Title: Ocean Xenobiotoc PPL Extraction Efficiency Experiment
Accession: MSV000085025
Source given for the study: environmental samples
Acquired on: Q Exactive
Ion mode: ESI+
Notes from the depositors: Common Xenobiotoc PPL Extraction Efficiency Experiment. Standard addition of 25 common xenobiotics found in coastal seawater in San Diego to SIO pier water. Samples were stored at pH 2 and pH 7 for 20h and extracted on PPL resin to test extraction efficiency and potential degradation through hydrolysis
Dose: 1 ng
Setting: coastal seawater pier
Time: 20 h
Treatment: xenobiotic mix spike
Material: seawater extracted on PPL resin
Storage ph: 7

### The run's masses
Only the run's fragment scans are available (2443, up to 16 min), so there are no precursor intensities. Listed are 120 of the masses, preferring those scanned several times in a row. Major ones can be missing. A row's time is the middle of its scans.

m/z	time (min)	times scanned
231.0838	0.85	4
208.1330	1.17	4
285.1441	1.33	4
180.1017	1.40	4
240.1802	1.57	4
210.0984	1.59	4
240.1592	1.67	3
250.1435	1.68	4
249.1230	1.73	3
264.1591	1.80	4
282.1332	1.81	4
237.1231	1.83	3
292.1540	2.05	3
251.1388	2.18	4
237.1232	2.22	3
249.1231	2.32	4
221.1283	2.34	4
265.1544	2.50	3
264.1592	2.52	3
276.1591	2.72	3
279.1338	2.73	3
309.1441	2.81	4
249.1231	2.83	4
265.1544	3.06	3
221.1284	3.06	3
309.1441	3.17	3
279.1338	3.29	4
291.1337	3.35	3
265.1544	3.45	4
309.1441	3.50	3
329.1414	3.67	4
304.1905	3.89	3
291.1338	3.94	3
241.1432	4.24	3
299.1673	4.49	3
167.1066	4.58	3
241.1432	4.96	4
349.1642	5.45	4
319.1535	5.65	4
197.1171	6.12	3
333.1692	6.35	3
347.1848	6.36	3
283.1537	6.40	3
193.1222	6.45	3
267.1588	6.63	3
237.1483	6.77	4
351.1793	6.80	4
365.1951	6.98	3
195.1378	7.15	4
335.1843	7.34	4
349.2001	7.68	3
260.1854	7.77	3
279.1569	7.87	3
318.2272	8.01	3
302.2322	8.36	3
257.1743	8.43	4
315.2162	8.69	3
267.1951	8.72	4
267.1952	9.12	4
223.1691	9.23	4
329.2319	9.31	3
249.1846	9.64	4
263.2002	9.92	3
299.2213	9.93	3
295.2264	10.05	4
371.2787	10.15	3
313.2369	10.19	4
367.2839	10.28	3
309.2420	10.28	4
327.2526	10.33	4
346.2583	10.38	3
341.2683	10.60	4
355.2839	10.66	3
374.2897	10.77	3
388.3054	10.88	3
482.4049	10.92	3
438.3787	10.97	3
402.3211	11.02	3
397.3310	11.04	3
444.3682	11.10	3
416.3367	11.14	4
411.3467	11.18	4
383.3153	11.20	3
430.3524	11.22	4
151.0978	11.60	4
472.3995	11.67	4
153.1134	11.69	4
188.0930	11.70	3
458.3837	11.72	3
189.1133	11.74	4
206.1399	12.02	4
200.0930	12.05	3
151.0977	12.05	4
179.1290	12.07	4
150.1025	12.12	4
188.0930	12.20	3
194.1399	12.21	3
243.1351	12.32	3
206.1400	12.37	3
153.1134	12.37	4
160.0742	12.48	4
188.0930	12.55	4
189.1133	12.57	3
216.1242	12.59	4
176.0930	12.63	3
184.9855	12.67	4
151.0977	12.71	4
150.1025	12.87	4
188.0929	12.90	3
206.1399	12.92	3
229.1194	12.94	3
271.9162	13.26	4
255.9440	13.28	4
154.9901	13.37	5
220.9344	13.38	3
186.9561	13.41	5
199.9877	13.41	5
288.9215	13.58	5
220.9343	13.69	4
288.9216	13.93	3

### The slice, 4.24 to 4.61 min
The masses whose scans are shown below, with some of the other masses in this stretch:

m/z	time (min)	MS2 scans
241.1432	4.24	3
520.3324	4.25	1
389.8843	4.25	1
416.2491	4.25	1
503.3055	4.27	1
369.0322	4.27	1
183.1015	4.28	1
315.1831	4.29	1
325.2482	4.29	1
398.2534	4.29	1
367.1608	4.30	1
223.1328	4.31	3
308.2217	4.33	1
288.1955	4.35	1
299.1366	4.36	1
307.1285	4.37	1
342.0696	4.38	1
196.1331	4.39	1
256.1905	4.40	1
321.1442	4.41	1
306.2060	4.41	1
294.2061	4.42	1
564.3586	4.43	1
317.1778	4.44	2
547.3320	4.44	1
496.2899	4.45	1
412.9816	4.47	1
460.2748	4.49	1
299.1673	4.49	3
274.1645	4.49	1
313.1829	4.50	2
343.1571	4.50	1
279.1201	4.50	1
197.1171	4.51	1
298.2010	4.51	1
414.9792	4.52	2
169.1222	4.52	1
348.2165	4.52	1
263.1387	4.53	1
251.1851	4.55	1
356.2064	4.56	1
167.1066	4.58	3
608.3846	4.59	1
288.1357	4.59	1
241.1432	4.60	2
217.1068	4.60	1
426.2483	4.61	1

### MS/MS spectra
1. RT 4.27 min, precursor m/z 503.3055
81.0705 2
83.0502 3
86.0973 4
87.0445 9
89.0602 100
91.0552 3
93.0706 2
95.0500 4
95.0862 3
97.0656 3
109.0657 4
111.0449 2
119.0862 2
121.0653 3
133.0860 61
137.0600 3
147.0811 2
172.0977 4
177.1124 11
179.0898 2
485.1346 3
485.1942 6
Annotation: Likely undecaethylene glycol, OCCOCCOCCOCCOCCOCCOCCOCCOCCOCCOCCO (C22H46O12, [M+H]+). (p = 0.82). Class: Organooxygen compounds.
Annotated peaks:
m/z 87.0445 C4H7O2+
m/z 89.0602 C4H9O2+ (*CCOCCO)
m/z 177.1124 C8H17O4+ (*CCOCCOCCOCCO)
Ranked candidates for C22H46O12 [M+H]+:
undecaethylene glycol, OCCOCCOCCOCCOCCOCCOCCOCCOCCOCCOCCO 0.82
none of these 0.18

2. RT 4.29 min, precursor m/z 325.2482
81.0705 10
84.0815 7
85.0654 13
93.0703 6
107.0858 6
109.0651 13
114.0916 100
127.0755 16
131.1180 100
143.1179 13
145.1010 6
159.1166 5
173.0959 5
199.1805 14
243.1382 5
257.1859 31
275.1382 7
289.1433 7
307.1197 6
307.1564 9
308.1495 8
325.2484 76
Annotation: Ion formula C18H33N2O3+; adduct and structure open. (p = 1.00).
Annotated peaks:
m/z 81.0705 C6H9+
m/z 84.0815 C5H10N+
m/z 85.0654 C5H9O+
m/z 93.0703 C7H9+
m/z 107.0858 C8H11+
m/z 109.0651 C7H9O+
m/z 114.0916 C6H12NO+
m/z 127.0755 C7H11O2+
m/z 131.1180 C6H15N2O+
m/z 143.1179 C7H15N2O+
m/z 159.1166 C12H15+
m/z 173.0959 C12H13O+
m/z 199.1805 C11H23N2O+
m/z 257.1859 C13H25N2O3+
m/z 325.2484 C18H33N2O3+ (precursor)

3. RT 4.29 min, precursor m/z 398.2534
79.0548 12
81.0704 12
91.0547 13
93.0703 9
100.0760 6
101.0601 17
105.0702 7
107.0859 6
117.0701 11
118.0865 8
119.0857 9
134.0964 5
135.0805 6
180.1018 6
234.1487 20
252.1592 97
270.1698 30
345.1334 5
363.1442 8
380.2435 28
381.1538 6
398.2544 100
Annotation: Best ion formula, uncertain: C21H36NO6+. (p = 0.79).
Annotated peaks:
m/z 79.0548 C6H7+
m/z 81.0704 C6H9+
m/z 91.0547 C7H7+
m/z 93.0703 C7H9+
m/z 100.0760 C5H10NO+
m/z 101.0601 C5H9O2+
m/z 105.0702 C8H9+
m/z 107.0859 C8H11+
m/z 117.0701 C9H9+
m/z 118.0865 C5H12NO2+
m/z 119.0857 C9H11+
m/z 134.0964 C9H12N+
m/z 135.0805 C9H11O+
m/z 180.1018 C10H14NO2+
m/z 234.1487 C14H20NO2+
m/z 252.1592 C14H22NO3+
m/z 270.1698 C14H24NO4+
m/z 380.2435 C21H34NO5+
m/z 398.2544 C21H36NO6+ (precursor)

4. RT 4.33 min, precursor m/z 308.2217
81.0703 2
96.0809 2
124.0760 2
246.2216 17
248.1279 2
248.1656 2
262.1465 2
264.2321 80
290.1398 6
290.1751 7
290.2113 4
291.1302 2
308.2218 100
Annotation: Best ion formula, uncertain: C18H30NO3+. (p = 0.59).
Annotated peaks:
m/z 246.2216 C17H28N+
m/z 264.2321 C17H30NO+
m/z 290.2113 C18H28NO2+
m/z 308.2218 C18H30NO3+ (precursor)

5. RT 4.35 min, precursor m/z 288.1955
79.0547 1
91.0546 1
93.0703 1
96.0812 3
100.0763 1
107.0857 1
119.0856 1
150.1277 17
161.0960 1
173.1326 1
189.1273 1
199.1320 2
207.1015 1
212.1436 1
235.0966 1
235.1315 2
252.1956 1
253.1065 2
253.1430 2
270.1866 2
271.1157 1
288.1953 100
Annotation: Ion formula C18H26NO2+; adduct and structure open. (p = 0.98).
Annotated peaks:
m/z 79.0547 C6H7+
m/z 91.0546 C7H7+
m/z 93.0703 C7H9+
m/z 96.0812 C6H10N+
m/z 100.0763 C5H10NO+
m/z 107.0857 C8H11+
m/z 119.0856 C9H11+
m/z 150.1277 C10H16N+
m/z 161.0960 C11H13O+
m/z 173.1326 C13H17+
m/z 189.1273 C13H17O+
m/z 212.1436 C15H18N+
m/z 270.1866 C18H24NO+
m/z 288.1953 C18H26NO2+ (precursor)

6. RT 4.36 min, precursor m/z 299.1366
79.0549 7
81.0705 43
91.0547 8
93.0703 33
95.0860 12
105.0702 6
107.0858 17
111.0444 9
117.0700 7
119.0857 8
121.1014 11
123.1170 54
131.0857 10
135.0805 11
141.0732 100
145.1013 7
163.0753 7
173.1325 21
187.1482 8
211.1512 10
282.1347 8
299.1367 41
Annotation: Ion C15H20N2NaO3+, likely [M+Na]+ of C15H20N2O3; structure open. This ion alone may not settle the call. (p = 0.77).
Annotated peaks:
m/z 79.0549 C6H7+
m/z 81.0705 C6H9+
m/z 91.0547 C7H7+
m/z 93.0703 C7H9+
m/z 95.0860 C7H11+
m/z 105.0702 C8H9+
m/z 107.0858 C8H11+
m/z 111.0444 C6H7O2+
m/z 117.0700 C9H9+
m/z 119.0857 C9H11+
m/z 123.1170 C9H15+
m/z 131.0857 C10H11+
m/z 135.0805 C9H11O+
m/z 163.0753 C10H11O2+
m/z 173.1325 C13H17+
m/z 187.1482 C14H19+
m/z 299.1367 C15H20N2NaO3+ (precursor)

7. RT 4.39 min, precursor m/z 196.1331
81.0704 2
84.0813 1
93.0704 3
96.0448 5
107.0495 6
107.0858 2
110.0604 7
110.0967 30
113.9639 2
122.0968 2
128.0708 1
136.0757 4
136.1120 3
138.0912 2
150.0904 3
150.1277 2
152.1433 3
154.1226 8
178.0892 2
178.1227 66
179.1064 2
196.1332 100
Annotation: Ion formula C11H18NO2+; adduct and structure open. (p = 0.97).
Annotated peaks:
m/z 93.0704 C7H9+
m/z 96.0448 C5H6NO+
m/z 107.0495 C7H7O+
m/z 110.0604 C6H8NO+
m/z 110.0967 C7H12N+
m/z 136.0757 C8H10NO+
m/z 136.1120 C9H14N+
m/z 152.1433 C10H18N+
m/z 154.1226 C9H16NO+
m/z 178.1227 C11H16NO+
m/z 196.1332 C11H18NO2+ (precursor)

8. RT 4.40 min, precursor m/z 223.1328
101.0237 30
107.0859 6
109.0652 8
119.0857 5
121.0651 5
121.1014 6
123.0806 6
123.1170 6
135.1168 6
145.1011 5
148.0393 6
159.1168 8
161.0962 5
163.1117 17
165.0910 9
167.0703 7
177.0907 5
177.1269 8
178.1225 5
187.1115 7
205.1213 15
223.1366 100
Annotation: Precursor loses 2 H2O to 187.1115, CH2O2 to 177.1269, C2H4O2 to 163.1117, CH2O2 + H2O to 159.1168. Small ions: 163.1117 C11H15O+, 159.1168 C12H15+, 135.1168 C10H15+, 123.1170 C9H15+, 121.0651 C8H9O+, 119.0857 C9H11+, 109.0652 C7H9O+, 107.0859 C8H11+, 101.0237 C4H5O3+.

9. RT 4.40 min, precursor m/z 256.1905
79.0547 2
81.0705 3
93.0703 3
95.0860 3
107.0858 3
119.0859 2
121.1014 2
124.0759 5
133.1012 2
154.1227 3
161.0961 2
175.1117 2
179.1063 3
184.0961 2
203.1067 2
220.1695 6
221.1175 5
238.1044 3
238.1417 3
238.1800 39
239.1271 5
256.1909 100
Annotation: Ion formula C14H26NO3+; adduct and structure open. (p = 0.98).
Annotated peaks:
m/z 79.0547 C6H7+
m/z 81.0705 C6H9+
m/z 93.0703 C7H9+
m/z 95.0860 C7H11+
m/z 107.0858 C8H11+
m/z 119.0859 C9H11+
m/z 124.0759 C7H10NO+
m/z 154.1227 C9H16NO+
m/z 161.0961 C11H13O+
m/z 175.1117 C12H15O+
m/z 179.1063 C11H15O2+
m/z 220.1695 C14H22NO+
m/z 238.1800 C14H24NO2+
m/z 256.1909 C14H26NO3+ (precursor)

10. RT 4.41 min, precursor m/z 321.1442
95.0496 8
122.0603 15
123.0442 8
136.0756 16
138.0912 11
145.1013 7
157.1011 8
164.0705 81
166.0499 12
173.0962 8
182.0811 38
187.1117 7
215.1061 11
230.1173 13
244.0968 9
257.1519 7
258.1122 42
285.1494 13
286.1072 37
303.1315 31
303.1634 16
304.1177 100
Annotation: Ion formula C16H21N2O5+; adduct and structure open. (p = 0.99).
Annotated peaks:
m/z 95.0496 C6H7O+
m/z 122.0603 C7H8NO+
m/z 123.0442 C7H7O2+
m/z 136.0756 C8H10NO+
m/z 138.0912 C8H12NO+
m/z 157.1011 C12H13+
m/z 164.0705 C9H10NO2+
m/z 166.0499 C8H8NO3+
m/z 173.0962 C12H13O+
m/z 182.0811 C9H12NO3+
m/z 187.1117 C13H15O+
m/z 215.1061 C14H15O2+
m/z 230.1173 C14H16NO2+
m/z 244.0968 C14H14NO3+
m/z 258.1122 C15H16NO3+
m/z 286.1072 C16H16NO4+
m/z 304.1177 C16H18NO5+

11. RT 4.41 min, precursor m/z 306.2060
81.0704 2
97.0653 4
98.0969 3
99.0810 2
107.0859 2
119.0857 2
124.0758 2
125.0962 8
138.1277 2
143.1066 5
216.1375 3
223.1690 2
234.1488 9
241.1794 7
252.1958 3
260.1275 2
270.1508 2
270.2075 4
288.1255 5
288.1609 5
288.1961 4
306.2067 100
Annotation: Ion formula C18H28NO3+; adduct and structure open. (p = 0.99).
Annotated peaks:
m/z 81.0704 C6H9+
m/z 97.0653 C6H9O+
m/z 98.0969 C6H12N+
m/z 99.0810 C6H11O+
m/z 107.0859 C8H11+
m/z 119.0857 C9H11+
m/z 124.0758 C7H10NO+
m/z 125.0962 C8H13O+
m/z 138.1277 C9H16N+
m/z 143.1066 C8H15O2+
m/z 223.1690 C14H23O2+
m/z 234.1488 C14H20NO2+
m/z 241.1794 C14H25O3+
m/z 252.1958 C15H26NO2+
m/z 288.1961 C18H26NO2+
m/z 306.2067 C18H28NO3+ (precursor)

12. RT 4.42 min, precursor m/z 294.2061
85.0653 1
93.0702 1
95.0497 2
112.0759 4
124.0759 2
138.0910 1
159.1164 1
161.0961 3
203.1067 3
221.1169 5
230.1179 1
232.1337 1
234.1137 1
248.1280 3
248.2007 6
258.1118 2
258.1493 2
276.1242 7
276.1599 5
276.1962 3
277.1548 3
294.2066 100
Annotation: Ion formula C17H28NO3+; adduct and structure open. (p = 1.00).
Annotated peaks:
m/z 85.0653 C5H9O+
m/z 93.0702 C7H9+
m/z 95.0497 C6H7O+
m/z 112.0759 C6H10NO+
m/z 124.0759 C7H10NO+
m/z 138.0910 C8H12NO+
m/z 159.1164 C12H15+
m/z 161.0961 C11H13O+
m/z 221.1169 C13H17O3+
m/z 232.1337 C14H18NO2+
m/z 248.2007 C16H26NO+
m/z 276.1962 C17H26NO2+
m/z 294.2066 C17H28NO3+ (precursor)

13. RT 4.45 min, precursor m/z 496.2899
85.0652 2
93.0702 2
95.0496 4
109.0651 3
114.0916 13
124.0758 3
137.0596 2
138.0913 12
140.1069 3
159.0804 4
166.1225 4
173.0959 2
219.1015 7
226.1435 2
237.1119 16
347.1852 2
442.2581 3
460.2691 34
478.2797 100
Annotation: Ion formula C26H42NO8+; adduct and structure open. (p = 1.00).
Annotated peaks:
m/z 114.0916 C6H12NO+
m/z 138.0913 C8H12NO+
m/z 159.0804 C11H11O+
m/z 219.1015 C13H15O3+
m/z 237.1119 C13H17O4+
m/z 460.2691 C26H38NO6+
m/z 478.2797 C26H40NO7+

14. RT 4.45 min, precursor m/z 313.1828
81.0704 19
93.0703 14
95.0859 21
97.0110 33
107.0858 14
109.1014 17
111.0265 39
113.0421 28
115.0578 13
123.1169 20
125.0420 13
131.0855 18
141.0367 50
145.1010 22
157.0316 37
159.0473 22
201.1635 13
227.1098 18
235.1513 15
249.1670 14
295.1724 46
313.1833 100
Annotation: Best ion formula, uncertain: C17H29O3S+. (p = 0.85).
Annotated peaks:
m/z 81.0704 C6H9+
m/z 93.0703 C7H9+
m/z 95.0859 C7H11+
m/z 97.0110 C5H5S+
m/z 107.0858 C8H11+
m/z 109.1014 C8H13+
m/z 111.0265 C6H7S+
m/z 113.0421 C6H9S+
m/z 115.0578 C6H11S+
m/z 123.1169 C9H15+
m/z 125.0420 C7H9S+
m/z 131.0855 C10H11+
m/z 141.0367 C7H9OS+
m/z 157.0316 C7H9O2S+
m/z 159.0473 C7H11O2S+
m/z 201.1635 C15H21+
m/z 227.1098 C12H19O2S+
m/z 235.1513 C15H23S+
m/z 249.1670 C16H25S+
m/z 295.1724 C17H27O2S+
m/z 313.1833 C17H29O3S+ (precursor)

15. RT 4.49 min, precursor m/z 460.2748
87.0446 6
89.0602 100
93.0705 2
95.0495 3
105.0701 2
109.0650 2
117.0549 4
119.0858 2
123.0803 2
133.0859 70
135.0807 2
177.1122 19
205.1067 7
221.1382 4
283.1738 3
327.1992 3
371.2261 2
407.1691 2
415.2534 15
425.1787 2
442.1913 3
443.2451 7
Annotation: Ion C19H42NO11+, likely [M+NH4]+ of C19H38O11; structure open. (p = 0.92). Class: Carboxylic acids and derivatives.
Annotated peaks:
m/z 87.0446 C4H7O2+
m/z 89.0602 C4H9O2+
m/z 117.0549 C5H9O3+
m/z 177.1122 C8H17O4+
m/z 205.1067 C9H17O5+
m/z 415.2534 C18H39O10+
Ranked candidates for C19H38O11 [M+NH4]+:
O=COCCOCCOCCOCCOCCOCCOCCOCCOCCO (in silico) 0.18
O=C(O)CCOCCOCCOCCOCCOCCOCCOCCOCCO 0.12
none of these 0.70

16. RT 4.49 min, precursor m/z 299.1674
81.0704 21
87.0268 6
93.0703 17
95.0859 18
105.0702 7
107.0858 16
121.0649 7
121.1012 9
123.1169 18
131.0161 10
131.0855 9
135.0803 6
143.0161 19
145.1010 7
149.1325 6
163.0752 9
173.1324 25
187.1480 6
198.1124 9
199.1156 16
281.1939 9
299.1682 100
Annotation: Best ion formula, uncertain: C16H27O3S+. (p = 0.75).
Annotated peaks:
m/z 81.0704 C6H9+
m/z 87.0268 C4H7S+
m/z 93.0703 C7H9+
m/z 95.0859 C7H11+
m/z 105.0702 C8H9+
m/z 107.0858 C8H11+
m/z 121.0649 C8H9O+
m/z 123.1169 C9H15+
m/z 131.0161 C5H7O2S+
m/z 131.0855 C10H11+
m/z 135.0803 C9H11O+
m/z 143.0161 C6H7O2S+
m/z 149.1325 C11H17+
m/z 163.0752 C10H11O2+
m/z 173.1324 C13H17+
m/z 187.1480 C14H19+
m/z 199.1156 C11H19OS+
m/z 299.1682 C16H27O3S+ (precursor)

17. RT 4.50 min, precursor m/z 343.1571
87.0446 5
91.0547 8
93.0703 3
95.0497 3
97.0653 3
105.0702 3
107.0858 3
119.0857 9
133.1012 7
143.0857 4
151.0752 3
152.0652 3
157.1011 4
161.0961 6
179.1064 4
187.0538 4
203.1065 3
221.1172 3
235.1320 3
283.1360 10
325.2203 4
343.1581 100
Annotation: Precursor loses C2H4O2 to 283.1360. Small ions: 161.0961 C11H13O+, 157.1011 C12H13+, 143.0857 C11H11+, 119.0857 C9H11+, 107.0858 C8H11+, 105.0702 C8H9+, 97.0653 C6H9O+, 95.0497 C6H7O+, 93.0703 C7H9+, 91.0547 C7H7+, 87.0446 C4H7O2+. Ranked ion formulas (unconfirmed): C17H27O5S+, score 0.35.

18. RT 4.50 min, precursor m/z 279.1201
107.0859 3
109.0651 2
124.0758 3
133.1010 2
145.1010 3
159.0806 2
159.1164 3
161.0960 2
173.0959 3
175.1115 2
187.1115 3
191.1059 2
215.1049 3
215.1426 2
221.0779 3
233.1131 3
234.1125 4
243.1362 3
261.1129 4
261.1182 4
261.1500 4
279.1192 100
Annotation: Ion formula C13H20NaO5+; adduct and structure open. This ion alone may not settle the call. (p = 0.98).
Annotated peaks:
m/z 107.0859 C8H11+
m/z 109.0651 C7H9O+
m/z 159.0806 C11H11O+
m/z 159.1164 C12H15+
m/z 161.0960 C11H13O+
m/z 173.0959 C12H13O+
m/z 175.1115 C12H15O+
m/z 187.1115 C13H15O+
m/z 215.1049 C12H16NaO2+
m/z 221.0779 C10H14NaO4+
m/z 279.1192 C13H20NaO5+ (precursor)

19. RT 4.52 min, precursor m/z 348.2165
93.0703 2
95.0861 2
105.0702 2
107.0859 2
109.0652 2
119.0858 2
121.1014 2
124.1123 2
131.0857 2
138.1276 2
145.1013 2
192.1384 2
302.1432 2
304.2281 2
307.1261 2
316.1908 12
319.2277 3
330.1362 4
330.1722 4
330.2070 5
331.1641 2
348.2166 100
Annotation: Ion formula C20H30NO4+; adduct and structure open. (p = 0.99).
Annotated peaks:
m/z 93.0703 C7H9+
m/z 95.0861 C7H11+
m/z 105.0702 C8H9+
m/z 107.0859 C8H11+
m/z 109.0652 C7H9O+
m/z 119.0858 C9H11+
m/z 124.1123 C8H14N+
m/z 131.0857 C10H11+
m/z 138.1276 C9H16N+
m/z 192.1384 C12H18NO+
m/z 304.2281 C19H30NO2+
m/z 316.1908 C19H26NO3+
m/z 330.2070 C20H28NO3+
m/z 348.2166 C20H30NO4+ (precursor)

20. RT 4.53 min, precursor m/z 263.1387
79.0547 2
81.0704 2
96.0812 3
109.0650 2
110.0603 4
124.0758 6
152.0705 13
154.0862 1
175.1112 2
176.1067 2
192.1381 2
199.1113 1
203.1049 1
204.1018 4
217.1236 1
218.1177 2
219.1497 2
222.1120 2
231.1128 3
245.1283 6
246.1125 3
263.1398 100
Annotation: Best ion formula, uncertain: C14H19N2O3+. (p = 0.64).
Annotated peaks:
m/z 79.0547 C6H7+
m/z 81.0704 C6H9+
m/z 96.0812 C6H10N+
m/z 109.0650 C7H9O+
m/z 110.0603 C6H8NO+
m/z 124.0758 C7H10NO+
m/z 152.0705 C8H10NO2+
m/z 154.0862 C8H12NO2+
m/z 175.1112 C12H15O+
m/z 176.1067 C11H14NO+
m/z 192.1381 C12H18NO+
m/z 204.1018 C12H14NO2+
m/z 218.1177 C13H16NO2+
m/z 219.1497 C13H19N2O+
m/z 222.1120 C12H16NO3+
m/z 231.1128 C13H15N2O2+
m/z 245.1283 C14H17N2O2+
m/z 246.1125 C14H16NO3+
m/z 263.1398 C14H19N2O3+ (precursor)

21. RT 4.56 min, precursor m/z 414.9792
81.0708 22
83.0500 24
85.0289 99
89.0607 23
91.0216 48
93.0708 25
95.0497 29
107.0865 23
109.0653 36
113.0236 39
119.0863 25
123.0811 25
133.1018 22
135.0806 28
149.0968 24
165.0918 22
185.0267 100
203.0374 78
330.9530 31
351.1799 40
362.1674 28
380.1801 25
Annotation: Small ions: 149.0968 C10H13O+, 135.0806 C9H11O+, 113.0236 C5H5O3+, 109.0653 C7H9O+, 95.0497 C6H7O+, 85.0289 C4H5O2+.

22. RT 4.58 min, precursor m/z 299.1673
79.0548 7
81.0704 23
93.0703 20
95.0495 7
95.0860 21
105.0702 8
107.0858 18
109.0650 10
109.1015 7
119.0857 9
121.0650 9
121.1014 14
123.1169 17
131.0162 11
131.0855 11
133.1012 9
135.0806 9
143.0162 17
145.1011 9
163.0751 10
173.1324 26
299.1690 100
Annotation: Small ions: 135.0806 C9H11O+, 123.1169 C9H15+, 121.0650 C8H9O+, 119.0857 C9H11+, 109.1015 C8H13+, 109.0650 C7H9O+, 107.0858 C8H11+, 105.0702 C8H9+, 95.0860 C7H11+, 95.0495 C6H7O+, 93.0703 C7H9+, 81.0704 C6H9+, 79.0548 C6H7+.

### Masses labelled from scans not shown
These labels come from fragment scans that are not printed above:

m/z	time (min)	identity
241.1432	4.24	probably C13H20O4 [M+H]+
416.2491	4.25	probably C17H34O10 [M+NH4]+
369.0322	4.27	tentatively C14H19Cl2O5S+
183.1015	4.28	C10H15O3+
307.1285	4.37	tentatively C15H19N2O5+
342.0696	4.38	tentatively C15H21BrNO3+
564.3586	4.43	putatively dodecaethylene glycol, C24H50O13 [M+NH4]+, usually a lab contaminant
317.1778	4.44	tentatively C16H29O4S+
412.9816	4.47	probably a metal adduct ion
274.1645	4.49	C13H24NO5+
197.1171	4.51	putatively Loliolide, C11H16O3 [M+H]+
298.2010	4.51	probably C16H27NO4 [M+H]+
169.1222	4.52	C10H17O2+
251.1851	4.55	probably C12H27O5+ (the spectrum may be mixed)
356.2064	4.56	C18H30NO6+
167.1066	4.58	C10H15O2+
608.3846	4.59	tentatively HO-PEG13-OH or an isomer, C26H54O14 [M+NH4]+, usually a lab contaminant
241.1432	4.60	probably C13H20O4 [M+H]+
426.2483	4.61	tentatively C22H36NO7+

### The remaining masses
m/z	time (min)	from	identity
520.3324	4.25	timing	probably [M+NH4]+ of the molecule that gives 503.3055 (likely undecaethylene glycol), usually a lab contaminant
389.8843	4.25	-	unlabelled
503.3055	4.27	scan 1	likely undecaethylene glycol, C22H46O12 [M+H]+, usually a lab contaminant
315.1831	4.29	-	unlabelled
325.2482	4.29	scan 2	C18H33N2O3+
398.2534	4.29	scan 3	tentatively C21H36NO6+
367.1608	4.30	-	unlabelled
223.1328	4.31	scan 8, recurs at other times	unlabelled (perhaps background, or a peak's tail)
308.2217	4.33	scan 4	tentatively C18H30NO3+
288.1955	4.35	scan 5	C18H26NO2+
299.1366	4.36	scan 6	probably C15H20N2O3 [M+Na]+
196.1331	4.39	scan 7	C11H18NO2+
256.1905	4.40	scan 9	C14H26NO3+
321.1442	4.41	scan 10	C16H21N2O5+
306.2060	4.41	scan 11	C18H28NO3+
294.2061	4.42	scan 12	C17H28NO3+
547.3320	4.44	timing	probably [M+H]+ of the molecule that gives 564.3586 (putatively dodecaethylene glycol), usually a lab contaminant
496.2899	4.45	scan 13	C26H42NO8+
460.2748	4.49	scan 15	probably C19H38O11 [M+NH4]+
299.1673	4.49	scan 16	tentatively C16H27O3S+
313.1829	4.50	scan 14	tentatively C17H29O3S+
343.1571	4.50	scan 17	unlabelled
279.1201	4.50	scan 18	probably C13H20NaO5+
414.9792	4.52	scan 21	unlabelled
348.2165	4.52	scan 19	C20H30NO4+
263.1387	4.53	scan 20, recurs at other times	tentatively C14H19N2O3+ (perhaps background, or a peak's tail)
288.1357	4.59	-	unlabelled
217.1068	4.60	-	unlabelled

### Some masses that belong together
- At 4.27 min, 2 masses probably come from one molecule, likely undecaethylene glycol (C22H46O12), usually a lab contaminant: 503.3055 [M+H]+ and 520.3324 [M+NH4]+.
- At 4.43 min, 2 masses probably come from one molecule, putatively dodecaethylene glycol (C24H50O13), usually a lab contaminant: 564.3586 [M+NH4]+ and 547.3320 [M+H]+.